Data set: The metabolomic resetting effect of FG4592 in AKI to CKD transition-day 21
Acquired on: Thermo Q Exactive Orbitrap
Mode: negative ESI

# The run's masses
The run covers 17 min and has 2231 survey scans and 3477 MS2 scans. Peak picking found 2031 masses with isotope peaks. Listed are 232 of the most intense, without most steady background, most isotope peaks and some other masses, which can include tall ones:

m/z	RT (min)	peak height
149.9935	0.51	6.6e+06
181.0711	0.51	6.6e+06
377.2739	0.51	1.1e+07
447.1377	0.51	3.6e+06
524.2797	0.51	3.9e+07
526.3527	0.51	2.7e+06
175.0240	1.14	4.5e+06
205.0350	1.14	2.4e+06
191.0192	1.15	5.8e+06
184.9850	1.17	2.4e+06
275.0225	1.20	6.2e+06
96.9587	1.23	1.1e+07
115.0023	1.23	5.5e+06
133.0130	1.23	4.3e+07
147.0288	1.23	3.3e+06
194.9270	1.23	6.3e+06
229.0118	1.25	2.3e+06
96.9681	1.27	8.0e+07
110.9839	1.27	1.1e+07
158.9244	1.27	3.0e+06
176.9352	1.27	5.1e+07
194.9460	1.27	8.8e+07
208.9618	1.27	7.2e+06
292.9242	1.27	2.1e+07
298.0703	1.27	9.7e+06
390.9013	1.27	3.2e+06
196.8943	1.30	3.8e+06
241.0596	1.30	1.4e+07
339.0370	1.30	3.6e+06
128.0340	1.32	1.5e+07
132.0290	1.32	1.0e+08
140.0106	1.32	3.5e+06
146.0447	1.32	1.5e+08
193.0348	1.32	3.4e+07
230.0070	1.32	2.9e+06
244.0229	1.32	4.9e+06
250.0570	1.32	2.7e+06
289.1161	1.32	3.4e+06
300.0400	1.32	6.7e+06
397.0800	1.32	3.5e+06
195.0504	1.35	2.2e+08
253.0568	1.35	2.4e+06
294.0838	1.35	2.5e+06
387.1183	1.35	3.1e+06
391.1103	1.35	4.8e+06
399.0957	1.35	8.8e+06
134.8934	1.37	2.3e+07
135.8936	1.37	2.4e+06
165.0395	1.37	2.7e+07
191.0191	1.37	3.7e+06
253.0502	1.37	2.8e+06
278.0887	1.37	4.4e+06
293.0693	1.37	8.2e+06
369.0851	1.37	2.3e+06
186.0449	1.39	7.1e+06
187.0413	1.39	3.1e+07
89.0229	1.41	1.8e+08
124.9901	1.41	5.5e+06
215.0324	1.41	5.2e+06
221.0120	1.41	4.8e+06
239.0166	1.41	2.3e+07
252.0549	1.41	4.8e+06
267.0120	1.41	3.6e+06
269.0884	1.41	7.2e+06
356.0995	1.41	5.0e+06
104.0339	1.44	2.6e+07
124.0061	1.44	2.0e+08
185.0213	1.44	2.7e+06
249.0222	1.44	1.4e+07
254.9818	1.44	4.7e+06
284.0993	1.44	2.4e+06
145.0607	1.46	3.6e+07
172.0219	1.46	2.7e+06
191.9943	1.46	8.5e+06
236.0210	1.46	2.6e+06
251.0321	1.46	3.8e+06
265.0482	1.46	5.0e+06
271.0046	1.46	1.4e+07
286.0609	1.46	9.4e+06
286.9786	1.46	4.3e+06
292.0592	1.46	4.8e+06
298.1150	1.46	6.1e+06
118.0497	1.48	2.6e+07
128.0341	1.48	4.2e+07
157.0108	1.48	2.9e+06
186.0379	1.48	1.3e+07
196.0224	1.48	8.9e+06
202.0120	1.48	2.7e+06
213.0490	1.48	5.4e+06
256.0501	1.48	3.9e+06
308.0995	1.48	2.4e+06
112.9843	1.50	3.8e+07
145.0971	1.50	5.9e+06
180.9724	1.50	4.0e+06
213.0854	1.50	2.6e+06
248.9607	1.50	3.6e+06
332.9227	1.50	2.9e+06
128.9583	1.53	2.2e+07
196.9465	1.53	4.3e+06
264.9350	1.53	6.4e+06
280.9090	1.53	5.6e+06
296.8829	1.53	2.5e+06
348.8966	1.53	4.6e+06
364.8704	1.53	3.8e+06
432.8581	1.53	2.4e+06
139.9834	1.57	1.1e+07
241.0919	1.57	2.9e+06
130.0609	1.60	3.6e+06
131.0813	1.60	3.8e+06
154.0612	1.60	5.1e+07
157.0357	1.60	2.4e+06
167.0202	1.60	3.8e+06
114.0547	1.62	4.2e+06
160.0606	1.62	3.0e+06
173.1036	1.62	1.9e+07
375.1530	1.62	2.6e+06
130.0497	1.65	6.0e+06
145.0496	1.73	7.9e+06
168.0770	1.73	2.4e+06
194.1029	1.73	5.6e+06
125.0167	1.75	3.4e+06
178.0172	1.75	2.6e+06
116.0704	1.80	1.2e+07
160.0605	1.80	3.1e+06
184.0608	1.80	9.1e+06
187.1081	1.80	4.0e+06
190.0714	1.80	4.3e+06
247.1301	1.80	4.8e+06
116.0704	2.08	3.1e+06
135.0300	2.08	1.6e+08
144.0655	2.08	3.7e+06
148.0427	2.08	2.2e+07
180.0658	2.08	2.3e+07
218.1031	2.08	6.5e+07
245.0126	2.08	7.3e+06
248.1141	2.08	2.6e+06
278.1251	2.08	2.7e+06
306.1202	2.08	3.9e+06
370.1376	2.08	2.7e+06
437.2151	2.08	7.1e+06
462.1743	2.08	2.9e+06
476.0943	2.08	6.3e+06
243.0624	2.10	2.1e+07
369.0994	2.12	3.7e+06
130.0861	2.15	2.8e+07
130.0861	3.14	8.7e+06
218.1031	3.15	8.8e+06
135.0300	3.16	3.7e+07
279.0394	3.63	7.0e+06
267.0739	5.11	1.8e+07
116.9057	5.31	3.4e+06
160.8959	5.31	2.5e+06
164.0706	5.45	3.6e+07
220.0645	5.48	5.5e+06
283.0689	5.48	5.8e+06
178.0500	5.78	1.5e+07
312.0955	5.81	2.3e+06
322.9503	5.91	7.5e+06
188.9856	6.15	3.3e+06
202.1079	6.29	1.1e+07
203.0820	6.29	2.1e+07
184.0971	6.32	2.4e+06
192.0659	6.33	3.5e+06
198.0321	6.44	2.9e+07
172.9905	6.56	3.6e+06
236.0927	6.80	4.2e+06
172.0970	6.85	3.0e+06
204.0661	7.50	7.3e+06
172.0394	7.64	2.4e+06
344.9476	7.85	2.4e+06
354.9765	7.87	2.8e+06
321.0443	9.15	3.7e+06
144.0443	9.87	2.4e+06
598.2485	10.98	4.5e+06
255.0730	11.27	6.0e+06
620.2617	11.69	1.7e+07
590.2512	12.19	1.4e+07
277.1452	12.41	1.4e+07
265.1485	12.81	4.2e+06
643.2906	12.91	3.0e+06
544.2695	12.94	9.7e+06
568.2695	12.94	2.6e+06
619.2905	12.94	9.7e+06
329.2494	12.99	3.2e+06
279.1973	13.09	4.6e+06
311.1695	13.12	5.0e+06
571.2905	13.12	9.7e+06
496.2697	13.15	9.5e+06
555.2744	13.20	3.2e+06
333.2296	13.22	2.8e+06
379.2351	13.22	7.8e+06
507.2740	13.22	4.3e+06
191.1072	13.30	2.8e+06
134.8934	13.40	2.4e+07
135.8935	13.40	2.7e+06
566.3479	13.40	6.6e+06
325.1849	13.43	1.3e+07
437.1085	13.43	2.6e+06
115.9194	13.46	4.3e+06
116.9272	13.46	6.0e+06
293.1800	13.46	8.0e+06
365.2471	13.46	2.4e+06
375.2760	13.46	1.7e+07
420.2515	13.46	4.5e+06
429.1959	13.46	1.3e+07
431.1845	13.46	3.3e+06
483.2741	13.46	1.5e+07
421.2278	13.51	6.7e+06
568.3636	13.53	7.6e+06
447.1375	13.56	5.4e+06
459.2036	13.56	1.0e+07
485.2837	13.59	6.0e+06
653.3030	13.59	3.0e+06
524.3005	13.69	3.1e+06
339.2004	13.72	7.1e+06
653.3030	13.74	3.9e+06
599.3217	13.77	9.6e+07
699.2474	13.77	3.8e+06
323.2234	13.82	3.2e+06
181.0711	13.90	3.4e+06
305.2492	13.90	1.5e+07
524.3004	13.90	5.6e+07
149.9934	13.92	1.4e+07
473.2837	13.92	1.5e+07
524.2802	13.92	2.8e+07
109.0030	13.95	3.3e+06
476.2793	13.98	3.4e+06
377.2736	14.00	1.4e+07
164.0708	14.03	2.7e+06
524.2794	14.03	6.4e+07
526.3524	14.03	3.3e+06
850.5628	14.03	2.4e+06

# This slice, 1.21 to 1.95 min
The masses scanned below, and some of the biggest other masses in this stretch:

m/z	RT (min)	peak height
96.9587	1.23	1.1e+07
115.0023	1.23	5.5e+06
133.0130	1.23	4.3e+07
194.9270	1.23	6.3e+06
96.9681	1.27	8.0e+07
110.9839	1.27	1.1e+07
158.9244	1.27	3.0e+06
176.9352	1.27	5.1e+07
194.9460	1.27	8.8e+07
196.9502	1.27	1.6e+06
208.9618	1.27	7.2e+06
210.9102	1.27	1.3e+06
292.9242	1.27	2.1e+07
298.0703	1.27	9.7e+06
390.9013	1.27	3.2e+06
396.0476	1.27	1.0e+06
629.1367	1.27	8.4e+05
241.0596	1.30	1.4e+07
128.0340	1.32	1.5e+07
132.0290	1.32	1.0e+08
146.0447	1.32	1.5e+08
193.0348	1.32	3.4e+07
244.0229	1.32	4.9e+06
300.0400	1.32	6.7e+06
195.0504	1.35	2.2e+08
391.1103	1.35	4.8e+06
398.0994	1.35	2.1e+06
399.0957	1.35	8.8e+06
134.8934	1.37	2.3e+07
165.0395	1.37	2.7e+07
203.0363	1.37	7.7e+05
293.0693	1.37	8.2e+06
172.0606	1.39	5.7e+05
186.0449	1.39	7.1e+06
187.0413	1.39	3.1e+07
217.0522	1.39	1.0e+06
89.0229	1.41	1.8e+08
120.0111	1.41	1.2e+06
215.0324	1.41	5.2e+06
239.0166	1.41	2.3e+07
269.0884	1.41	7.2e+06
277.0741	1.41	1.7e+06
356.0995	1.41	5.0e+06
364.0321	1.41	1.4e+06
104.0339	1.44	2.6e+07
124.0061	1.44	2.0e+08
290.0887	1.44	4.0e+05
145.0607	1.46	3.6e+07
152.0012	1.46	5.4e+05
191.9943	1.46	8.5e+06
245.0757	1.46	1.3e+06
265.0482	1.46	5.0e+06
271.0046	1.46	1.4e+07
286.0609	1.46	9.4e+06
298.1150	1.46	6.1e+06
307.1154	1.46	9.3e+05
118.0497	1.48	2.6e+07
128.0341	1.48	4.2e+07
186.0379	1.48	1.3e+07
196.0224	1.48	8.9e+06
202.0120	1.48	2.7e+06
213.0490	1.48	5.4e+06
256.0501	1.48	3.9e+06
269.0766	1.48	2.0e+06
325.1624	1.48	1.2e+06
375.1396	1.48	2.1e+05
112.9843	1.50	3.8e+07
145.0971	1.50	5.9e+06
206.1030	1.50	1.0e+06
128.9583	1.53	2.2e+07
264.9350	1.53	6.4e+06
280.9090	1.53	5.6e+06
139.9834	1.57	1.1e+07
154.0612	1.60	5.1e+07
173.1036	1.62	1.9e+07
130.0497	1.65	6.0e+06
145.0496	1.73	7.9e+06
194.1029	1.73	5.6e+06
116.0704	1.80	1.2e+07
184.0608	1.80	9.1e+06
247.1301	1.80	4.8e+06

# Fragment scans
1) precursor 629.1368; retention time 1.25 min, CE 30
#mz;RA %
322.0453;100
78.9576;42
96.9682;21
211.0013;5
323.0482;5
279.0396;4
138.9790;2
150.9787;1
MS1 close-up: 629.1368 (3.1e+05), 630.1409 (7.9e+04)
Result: Formula candidates: C19H34O21P- 0.11.

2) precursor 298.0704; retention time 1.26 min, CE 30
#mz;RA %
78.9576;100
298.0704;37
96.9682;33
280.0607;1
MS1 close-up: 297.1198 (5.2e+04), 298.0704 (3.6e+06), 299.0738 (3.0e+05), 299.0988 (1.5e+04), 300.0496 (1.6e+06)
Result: Likely Phosphopantothenic acid, CC(C)(COP(=O)(O)O)C(O)C(=O)NCCC(=O)O (C9H18NO8P, [M-H]-). (p = 0.74). Likely class: Carboxylic acids and derivatives.
Chance of each structure for C9H18NO8P [M-H]-:
Phosphopantothenic acid, CC(C)(COP(=O)(O)O)C(O)C(=O)NCCC(=O)O (74%)
CC(NC(=O)C(O)C(C)(C)COP(=O)(O)O)C(=O)O (3%)
none of these (23%)
Peak formulas, by exact mass:
78.9576 O3P- metaphosphate
96.9682 H2O4P- dihydrogen phosphate
298.0704 C9H17NO8P- precursor

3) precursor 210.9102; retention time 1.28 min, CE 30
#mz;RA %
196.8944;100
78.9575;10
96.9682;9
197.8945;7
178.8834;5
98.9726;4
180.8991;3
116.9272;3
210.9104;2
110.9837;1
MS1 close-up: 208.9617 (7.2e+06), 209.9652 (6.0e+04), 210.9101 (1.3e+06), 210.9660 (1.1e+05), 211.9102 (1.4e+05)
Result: Likely inorganic or metal-containing ion. (p = 0.80)

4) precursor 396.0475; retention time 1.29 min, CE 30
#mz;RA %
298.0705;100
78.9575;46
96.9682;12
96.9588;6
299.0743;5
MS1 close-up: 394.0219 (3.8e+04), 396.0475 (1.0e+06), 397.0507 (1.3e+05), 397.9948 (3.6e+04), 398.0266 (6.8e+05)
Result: Mass differences fit H3PO4 to 298.0705.

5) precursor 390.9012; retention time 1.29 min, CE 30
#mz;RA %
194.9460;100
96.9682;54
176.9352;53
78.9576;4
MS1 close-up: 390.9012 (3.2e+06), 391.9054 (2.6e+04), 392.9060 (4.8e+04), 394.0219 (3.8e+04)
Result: Likely inorganic or metal-containing ion. (p = 0.80)

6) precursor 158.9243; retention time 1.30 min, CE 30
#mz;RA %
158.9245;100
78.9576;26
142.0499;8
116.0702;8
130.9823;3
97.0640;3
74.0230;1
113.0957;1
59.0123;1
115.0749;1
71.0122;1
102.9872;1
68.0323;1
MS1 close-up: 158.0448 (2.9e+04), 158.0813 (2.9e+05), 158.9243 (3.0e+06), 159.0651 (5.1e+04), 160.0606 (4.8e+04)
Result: Possibly a dimer of the ion at 78.9576. Mass differences fit HPO3 to 78.9576.

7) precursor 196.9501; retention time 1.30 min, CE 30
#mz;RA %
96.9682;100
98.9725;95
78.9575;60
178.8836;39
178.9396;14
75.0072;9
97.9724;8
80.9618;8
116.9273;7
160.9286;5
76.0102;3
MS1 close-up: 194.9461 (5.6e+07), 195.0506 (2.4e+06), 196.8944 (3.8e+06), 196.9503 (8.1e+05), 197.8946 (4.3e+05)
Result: Likely inorganic or metal-containing ion. (p = 0.80) The spectrum may be mixed.

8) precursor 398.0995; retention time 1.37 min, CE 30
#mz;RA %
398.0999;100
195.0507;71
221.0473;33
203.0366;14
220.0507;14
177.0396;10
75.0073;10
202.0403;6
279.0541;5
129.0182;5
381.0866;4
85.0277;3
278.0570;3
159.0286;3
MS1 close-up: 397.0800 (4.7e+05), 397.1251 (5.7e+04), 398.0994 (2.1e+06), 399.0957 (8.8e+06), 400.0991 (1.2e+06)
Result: Formula candidates: C16H20N3O7S- 0.20. Small ions: 75.0073 C2H3O3-.

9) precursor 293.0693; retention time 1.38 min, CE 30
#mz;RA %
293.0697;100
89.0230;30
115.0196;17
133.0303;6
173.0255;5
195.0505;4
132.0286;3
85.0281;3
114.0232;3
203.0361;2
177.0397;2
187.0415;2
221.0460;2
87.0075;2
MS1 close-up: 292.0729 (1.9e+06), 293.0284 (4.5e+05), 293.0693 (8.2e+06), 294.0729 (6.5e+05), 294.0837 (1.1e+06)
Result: Formula candidates: C12H13N4O3S- 0.62. If right, neutral C12H14N4O3S, [M-H]-. If C12H13N4O3S-: assigned ions: 195.0505 C7H7N4O3-, 187.0415 C8H11O3S-, 177.0397 C7H5N4O2-, 173.0255 C7H9O3S-, 89.0230 C3H5O3-, 87.0075 C3H3O3-, 85.0281 C4H5O2-.

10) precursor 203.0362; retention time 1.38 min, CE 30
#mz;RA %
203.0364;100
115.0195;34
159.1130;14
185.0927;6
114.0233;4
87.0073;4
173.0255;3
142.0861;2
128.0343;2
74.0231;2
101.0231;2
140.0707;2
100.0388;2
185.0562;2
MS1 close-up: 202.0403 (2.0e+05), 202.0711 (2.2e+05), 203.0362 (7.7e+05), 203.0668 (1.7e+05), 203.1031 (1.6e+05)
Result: Small ions: 87.0073 C3H3O3-.

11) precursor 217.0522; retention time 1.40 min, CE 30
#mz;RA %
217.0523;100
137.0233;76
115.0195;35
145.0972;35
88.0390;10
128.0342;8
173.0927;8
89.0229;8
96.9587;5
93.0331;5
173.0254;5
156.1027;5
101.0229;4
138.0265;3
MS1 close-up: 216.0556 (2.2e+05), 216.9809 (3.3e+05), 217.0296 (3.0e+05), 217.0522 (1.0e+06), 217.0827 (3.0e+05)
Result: Small ions: 89.0229 C3H5O3-. The spectrum may be mixed.

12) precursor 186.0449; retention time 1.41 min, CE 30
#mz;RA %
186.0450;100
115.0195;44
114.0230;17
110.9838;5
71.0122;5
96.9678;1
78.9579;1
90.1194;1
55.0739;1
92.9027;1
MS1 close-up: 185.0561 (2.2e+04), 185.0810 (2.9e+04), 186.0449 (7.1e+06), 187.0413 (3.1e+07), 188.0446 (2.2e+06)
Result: Formula candidates: C7H9ClN3O- 0.09.

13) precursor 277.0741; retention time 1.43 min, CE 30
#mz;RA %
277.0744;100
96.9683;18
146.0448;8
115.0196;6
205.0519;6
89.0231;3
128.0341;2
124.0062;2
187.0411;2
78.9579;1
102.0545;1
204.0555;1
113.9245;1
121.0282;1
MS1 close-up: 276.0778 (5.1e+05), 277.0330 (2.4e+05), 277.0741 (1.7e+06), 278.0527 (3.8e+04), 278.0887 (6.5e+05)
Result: Mass differences fit C6H10O5 to 115.0196. Small ions: 89.0231 C3H5O3-. Commonly read as 89.0231 (lactate), though other structures fit.

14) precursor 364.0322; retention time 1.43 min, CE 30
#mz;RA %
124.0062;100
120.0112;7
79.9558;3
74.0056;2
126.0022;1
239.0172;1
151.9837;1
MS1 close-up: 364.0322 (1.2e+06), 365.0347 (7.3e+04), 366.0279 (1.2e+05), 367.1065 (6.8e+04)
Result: Formula candidates: C12H14NO10S- 0.28.

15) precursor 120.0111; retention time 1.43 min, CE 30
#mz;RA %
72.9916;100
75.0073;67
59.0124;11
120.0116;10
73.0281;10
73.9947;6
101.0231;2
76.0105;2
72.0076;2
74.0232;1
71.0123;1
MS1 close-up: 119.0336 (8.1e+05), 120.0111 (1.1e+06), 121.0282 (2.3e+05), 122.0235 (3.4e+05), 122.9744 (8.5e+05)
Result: Small ions: 73.0281 C3H5O2-, 59.0124 C2H3O2-.

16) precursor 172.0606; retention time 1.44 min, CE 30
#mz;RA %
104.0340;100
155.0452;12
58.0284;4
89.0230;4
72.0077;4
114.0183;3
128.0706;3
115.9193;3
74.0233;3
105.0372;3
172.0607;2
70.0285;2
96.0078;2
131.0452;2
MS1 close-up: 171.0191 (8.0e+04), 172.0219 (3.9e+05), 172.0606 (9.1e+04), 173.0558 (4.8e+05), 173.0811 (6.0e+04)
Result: Ion C7H10NO4-, likely [M-H]- of C7H11NO4; structure open. (p = 0.87) Likely class: Carboxylic acids and derivatives. The spectrum may be mixed.
Chance of each structure for C7H11NO4 [M-H]-:
2-[[(E)-but-2-enoyl]amino]-3-hydroxypropanoic acid, CC=CC(=O)NC(CO)C(=O)O (in silico) (15%)
none of these (85%)
Peak formulas, by exact mass:
58.0284 C2H4NO-
72.0077 C2H2NO2-
89.0230 C3H5O3- (C4H5NO lost)
104.0340 C3H6NO3- (C4H4O lost)
172.0607 C7H10NO4- precursor

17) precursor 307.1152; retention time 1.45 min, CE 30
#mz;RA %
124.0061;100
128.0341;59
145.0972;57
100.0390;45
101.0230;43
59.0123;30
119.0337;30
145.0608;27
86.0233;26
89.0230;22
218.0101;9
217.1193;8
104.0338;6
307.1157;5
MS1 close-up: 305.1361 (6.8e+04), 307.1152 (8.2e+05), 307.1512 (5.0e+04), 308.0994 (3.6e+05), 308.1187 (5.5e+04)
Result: Ion formula probably C11H19N2O8-. (p = 0.69).
Peak formulas, by exact mass:
59.0123 C2H3O2-
86.0233 C3H4NO2-
89.0230 C3H5O3-
100.0390 C4H6NO2-
101.0230 C4H5O3-
104.0338 C3H6NO3-
119.0337 C4H7O4-
128.0341 C5H6NO3-
145.0608 C5H9N2O3-
145.0972 C6H13N2O2-
217.1193 C9H17N2O4- (C2H2O4 lost)

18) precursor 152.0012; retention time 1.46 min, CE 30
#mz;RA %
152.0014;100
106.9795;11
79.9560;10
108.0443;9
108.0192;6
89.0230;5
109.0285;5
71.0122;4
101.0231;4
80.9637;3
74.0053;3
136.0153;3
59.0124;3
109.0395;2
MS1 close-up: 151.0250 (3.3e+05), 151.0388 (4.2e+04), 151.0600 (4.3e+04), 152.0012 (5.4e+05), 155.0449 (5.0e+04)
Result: Ion C3H6NO4S-, likely [M-H]- of C3H7NO4S; structure open. (p = 0.96). Likely class: Organic sulfonic acids and derivatives.
Chance of each structure for C3H7NO4S [M-H]-:
2-formamidoethanesulfonic acid, O=CNCCS(=O)(=O)O (in silico) (17%)
none of these (83%)
Peak formulas, by exact mass:
59.0124 C2H3O2- (CH3NO2S lost)
71.0122 C3H3O2- (H3NO2S lost)
74.0053 C2H4NS- (CH2O4 lost)
80.9637 HO3S- (C3H5NO lost)
89.0230 C3H5O3- (HNOS lost)
106.9795 C2H3O3S- (CH3NO lost)
152.0014 C3H6NO4S- precursor

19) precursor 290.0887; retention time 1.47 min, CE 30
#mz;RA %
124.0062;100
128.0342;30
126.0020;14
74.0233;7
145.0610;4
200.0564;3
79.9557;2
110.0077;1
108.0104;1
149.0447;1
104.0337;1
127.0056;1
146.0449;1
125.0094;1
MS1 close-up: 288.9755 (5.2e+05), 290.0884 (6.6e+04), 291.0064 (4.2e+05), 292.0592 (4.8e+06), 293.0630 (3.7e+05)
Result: Mass differences fit C6H10O5 to 128.0342. Small ions: 74.0233 C2H4NO2-.

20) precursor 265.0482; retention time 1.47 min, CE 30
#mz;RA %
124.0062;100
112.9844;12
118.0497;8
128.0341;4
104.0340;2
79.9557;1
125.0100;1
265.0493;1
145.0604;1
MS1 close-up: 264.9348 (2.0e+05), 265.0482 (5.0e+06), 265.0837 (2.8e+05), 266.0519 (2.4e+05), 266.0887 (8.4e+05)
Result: Formula candidates: C8H13N2O6S- 0.31. Small ions: 118.0497 C4H8NO3-.

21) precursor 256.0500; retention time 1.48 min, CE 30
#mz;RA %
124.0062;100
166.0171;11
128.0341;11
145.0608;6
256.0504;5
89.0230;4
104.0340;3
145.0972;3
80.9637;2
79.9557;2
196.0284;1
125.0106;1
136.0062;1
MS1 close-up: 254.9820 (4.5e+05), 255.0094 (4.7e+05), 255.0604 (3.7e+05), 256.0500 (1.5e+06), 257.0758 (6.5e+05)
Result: Ion C7H14NO7S-, likely [M-H]- of C7H15NO7S; structure open. (p = 0.92).
Chance of each structure for C7H15NO7S [M-H]-:
O=CC(O)C(O)C(O)CNCCS(=O)(=O)O (in silico) (7%)
O=S(=O)(O)CCNC1OC(CO)C(O)C1O (in silico) (3%)
none of these (90%)
Peak formulas, by exact mass:
89.0230 C3H5O3-
124.0062 C2H6NO3S-
128.0341 C5H6NO3-
166.0171 C4H8NO4S- (C3H6O3 lost)

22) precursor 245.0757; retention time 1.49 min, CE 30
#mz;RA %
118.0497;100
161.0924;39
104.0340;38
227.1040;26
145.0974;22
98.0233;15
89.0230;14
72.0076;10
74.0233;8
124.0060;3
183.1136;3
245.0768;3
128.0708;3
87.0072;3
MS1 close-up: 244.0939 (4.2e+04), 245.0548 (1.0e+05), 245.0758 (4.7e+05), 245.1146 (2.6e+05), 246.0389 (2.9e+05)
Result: Ion formula probably C7H12F3N2O4-. This ion alone may not settle the call. (p = 0.87).
Peak formulas, by exact mass:
74.0233 C2H4NO2-
89.0230 C3H5O3-
104.0340 C3H6NO3-
118.0497 C4H8NO3-

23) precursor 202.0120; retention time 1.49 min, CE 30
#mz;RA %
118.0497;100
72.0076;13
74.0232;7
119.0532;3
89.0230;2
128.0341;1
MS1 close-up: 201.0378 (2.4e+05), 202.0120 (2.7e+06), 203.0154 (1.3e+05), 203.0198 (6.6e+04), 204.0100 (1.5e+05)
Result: Small ions: 118.0497 C4H8NO3-, 74.0232 C2H4NO2-, 72.0076 C2H2NO2-.

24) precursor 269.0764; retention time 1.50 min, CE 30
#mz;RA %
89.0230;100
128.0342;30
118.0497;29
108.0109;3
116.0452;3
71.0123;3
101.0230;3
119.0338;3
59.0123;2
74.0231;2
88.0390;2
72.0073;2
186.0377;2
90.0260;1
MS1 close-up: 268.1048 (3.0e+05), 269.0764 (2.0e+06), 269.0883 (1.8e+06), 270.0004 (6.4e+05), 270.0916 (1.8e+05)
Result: Formula candidates: C11H13N2O6- 0.89. If right, neutral C11H14N2O6, [M-H]-. If C11H13N2O6-: fragment formulas: 128.0342 C5H6NO3-, 118.0497 C4H8NO3-, 89.0230 C3H5O3-.

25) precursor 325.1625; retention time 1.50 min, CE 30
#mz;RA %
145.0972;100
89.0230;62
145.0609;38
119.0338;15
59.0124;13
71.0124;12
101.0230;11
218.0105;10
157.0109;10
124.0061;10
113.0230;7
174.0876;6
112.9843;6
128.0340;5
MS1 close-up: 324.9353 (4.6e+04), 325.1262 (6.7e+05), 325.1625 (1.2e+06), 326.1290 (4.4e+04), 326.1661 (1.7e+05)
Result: Mass differences fit C6H12O6 to 145.0972. Small ions: 89.0230 C3H5O3-, 71.0124 C3H3O2-, 59.0124 C2H3O2-. Commonly read as 89.0230 (lactate), though other structures fit.

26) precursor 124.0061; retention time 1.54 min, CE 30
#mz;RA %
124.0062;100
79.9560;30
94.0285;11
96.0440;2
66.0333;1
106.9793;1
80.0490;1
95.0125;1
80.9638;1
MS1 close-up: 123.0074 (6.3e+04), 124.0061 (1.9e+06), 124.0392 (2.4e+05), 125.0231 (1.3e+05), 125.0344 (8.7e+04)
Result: Taurine, NCCS(=O)(=O)O; C2H7NO3S, [M-H]-. No standard was run. (p = 0.97). Likely class: Organic sulfonic acids and derivatives.
Chance of each structure for C2H7NO3S [M-H]-:
Taurine, NCCS(=O)(=O)O (97%)
none of these (3%)

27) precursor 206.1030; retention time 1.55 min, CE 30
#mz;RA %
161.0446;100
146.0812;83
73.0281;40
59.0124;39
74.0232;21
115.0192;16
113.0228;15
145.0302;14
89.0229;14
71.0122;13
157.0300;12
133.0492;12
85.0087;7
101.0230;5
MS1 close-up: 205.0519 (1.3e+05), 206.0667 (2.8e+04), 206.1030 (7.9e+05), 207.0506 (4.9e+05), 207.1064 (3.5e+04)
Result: The ion is C8H16NO5-. (p = 0.95).
Peak formulas, by exact mass:
59.0124 C2H3O2-
71.0122 C3H3O2-
73.0281 C3H5O2-
74.0232 C2H4NO2-
89.0229 C3H5O3-
101.0230 C4H5O3-
113.0228 C5H5O3-
133.0492 C5H9O4- (C3H7NO lost)
146.0812 C6H12NO3- (C2H4O2 lost)
161.0446 C6H9O5- (C2H7N lost)

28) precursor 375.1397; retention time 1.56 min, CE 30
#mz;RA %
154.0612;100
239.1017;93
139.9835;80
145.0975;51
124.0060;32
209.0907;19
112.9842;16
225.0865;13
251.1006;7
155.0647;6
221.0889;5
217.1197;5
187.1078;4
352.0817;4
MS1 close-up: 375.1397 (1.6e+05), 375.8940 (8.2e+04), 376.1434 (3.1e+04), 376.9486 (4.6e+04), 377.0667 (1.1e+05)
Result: Formula candidates: C16H27N2O4S2- 0.09.

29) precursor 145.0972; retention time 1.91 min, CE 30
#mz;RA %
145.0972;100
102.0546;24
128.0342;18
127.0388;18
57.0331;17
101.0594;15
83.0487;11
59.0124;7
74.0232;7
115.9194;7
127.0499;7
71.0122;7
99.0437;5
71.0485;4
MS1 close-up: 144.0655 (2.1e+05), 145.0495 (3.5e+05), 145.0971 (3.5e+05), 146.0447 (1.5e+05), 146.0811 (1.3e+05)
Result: The ion is C6H13N2O2-. (p = 0.99).
Peak formulas, by exact mass:
57.0331 C3H5O- (C3H8N2O lost)
59.0124 C2H3O2- (C4H10N2 lost)
71.0122 C3H3O2- (C3H10N2 lost)
71.0485 C4H7O- (C2H6N2O lost)
74.0232 C2H4NO2- (C4H9N lost)
83.0487 C5H7O- (CH6N2O lost)
99.0437 C5H7O2- (CH6N2 lost)
101.0594 C5H9O2- (CH4N2 lost)
102.0546 C4H8NO2- (C2H5N lost)
145.0972 C6H13N2O2- precursor

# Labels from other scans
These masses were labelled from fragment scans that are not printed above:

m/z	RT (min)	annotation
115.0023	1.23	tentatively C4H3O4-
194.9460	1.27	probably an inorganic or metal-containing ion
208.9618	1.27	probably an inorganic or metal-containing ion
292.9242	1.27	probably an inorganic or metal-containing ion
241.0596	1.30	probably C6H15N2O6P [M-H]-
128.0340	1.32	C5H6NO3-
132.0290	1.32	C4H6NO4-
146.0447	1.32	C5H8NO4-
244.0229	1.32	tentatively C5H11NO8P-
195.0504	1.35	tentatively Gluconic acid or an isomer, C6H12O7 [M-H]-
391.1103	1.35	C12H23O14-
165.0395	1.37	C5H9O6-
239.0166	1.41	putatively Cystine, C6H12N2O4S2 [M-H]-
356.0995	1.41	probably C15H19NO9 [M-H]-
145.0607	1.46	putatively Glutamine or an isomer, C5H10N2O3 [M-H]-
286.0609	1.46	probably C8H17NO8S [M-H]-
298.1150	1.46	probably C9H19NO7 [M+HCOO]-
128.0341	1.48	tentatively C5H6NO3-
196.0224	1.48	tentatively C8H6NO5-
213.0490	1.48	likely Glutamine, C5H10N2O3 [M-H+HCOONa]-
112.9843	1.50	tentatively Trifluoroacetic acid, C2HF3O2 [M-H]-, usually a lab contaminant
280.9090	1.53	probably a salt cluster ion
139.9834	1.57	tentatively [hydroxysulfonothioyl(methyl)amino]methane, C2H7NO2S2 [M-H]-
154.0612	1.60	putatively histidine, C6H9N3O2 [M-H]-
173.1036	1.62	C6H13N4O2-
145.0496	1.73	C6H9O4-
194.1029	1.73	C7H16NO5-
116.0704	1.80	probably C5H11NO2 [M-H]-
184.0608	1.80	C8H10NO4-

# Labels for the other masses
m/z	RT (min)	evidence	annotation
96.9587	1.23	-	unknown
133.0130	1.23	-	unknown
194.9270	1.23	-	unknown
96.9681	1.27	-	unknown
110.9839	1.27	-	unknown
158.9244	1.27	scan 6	unknown
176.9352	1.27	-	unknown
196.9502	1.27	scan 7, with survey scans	probably an isotope peak of 194.9460
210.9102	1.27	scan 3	probably an inorganic or metal-containing ion
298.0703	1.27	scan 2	likely Phosphopantothenic acid, C9H18NO8P [M-H]-
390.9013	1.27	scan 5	probably an inorganic or metal-containing ion
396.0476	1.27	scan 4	unknown
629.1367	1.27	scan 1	unknown
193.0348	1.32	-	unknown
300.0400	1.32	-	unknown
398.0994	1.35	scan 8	unknown
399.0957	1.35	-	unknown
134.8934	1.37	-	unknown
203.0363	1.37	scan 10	unknown
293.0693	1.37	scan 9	unknown
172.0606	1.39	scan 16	probably C7H11NO4 [M-H]- (the spectrum may be mixed)
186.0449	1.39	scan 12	unknown
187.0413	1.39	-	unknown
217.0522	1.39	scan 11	unknown
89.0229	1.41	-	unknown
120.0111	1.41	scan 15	unknown
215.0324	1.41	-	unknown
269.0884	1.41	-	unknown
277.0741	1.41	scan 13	unknown
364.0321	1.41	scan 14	unknown
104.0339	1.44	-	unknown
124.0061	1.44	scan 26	Taurine, C2H7NO3S [M-H]-
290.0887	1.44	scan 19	unknown
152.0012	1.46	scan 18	probably C3H7NO4S [M-H]-
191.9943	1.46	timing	probably [M-H+HCOONa]- of the molecule that gives 124.0061 (Taurine)
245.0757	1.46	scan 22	tentatively C7H12F3N2O4-
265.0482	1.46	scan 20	unknown
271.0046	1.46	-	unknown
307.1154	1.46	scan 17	tentatively C11H19N2O8-
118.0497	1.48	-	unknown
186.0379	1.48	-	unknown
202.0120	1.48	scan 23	unknown
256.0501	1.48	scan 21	probably C7H15NO7S [M-H]-
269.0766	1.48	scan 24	unknown
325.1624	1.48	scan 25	unknown
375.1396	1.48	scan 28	unknown
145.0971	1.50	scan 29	C6H13N2O2-
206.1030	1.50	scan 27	C8H16NO5-
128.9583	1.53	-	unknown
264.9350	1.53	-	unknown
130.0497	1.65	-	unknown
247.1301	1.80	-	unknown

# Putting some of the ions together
- At 1.44 min, 2 masses probably come from one molecule, Taurine (C2H7NO3S): 124.0061 [M-H]- and 191.9943 [M-H+HCOONa]-.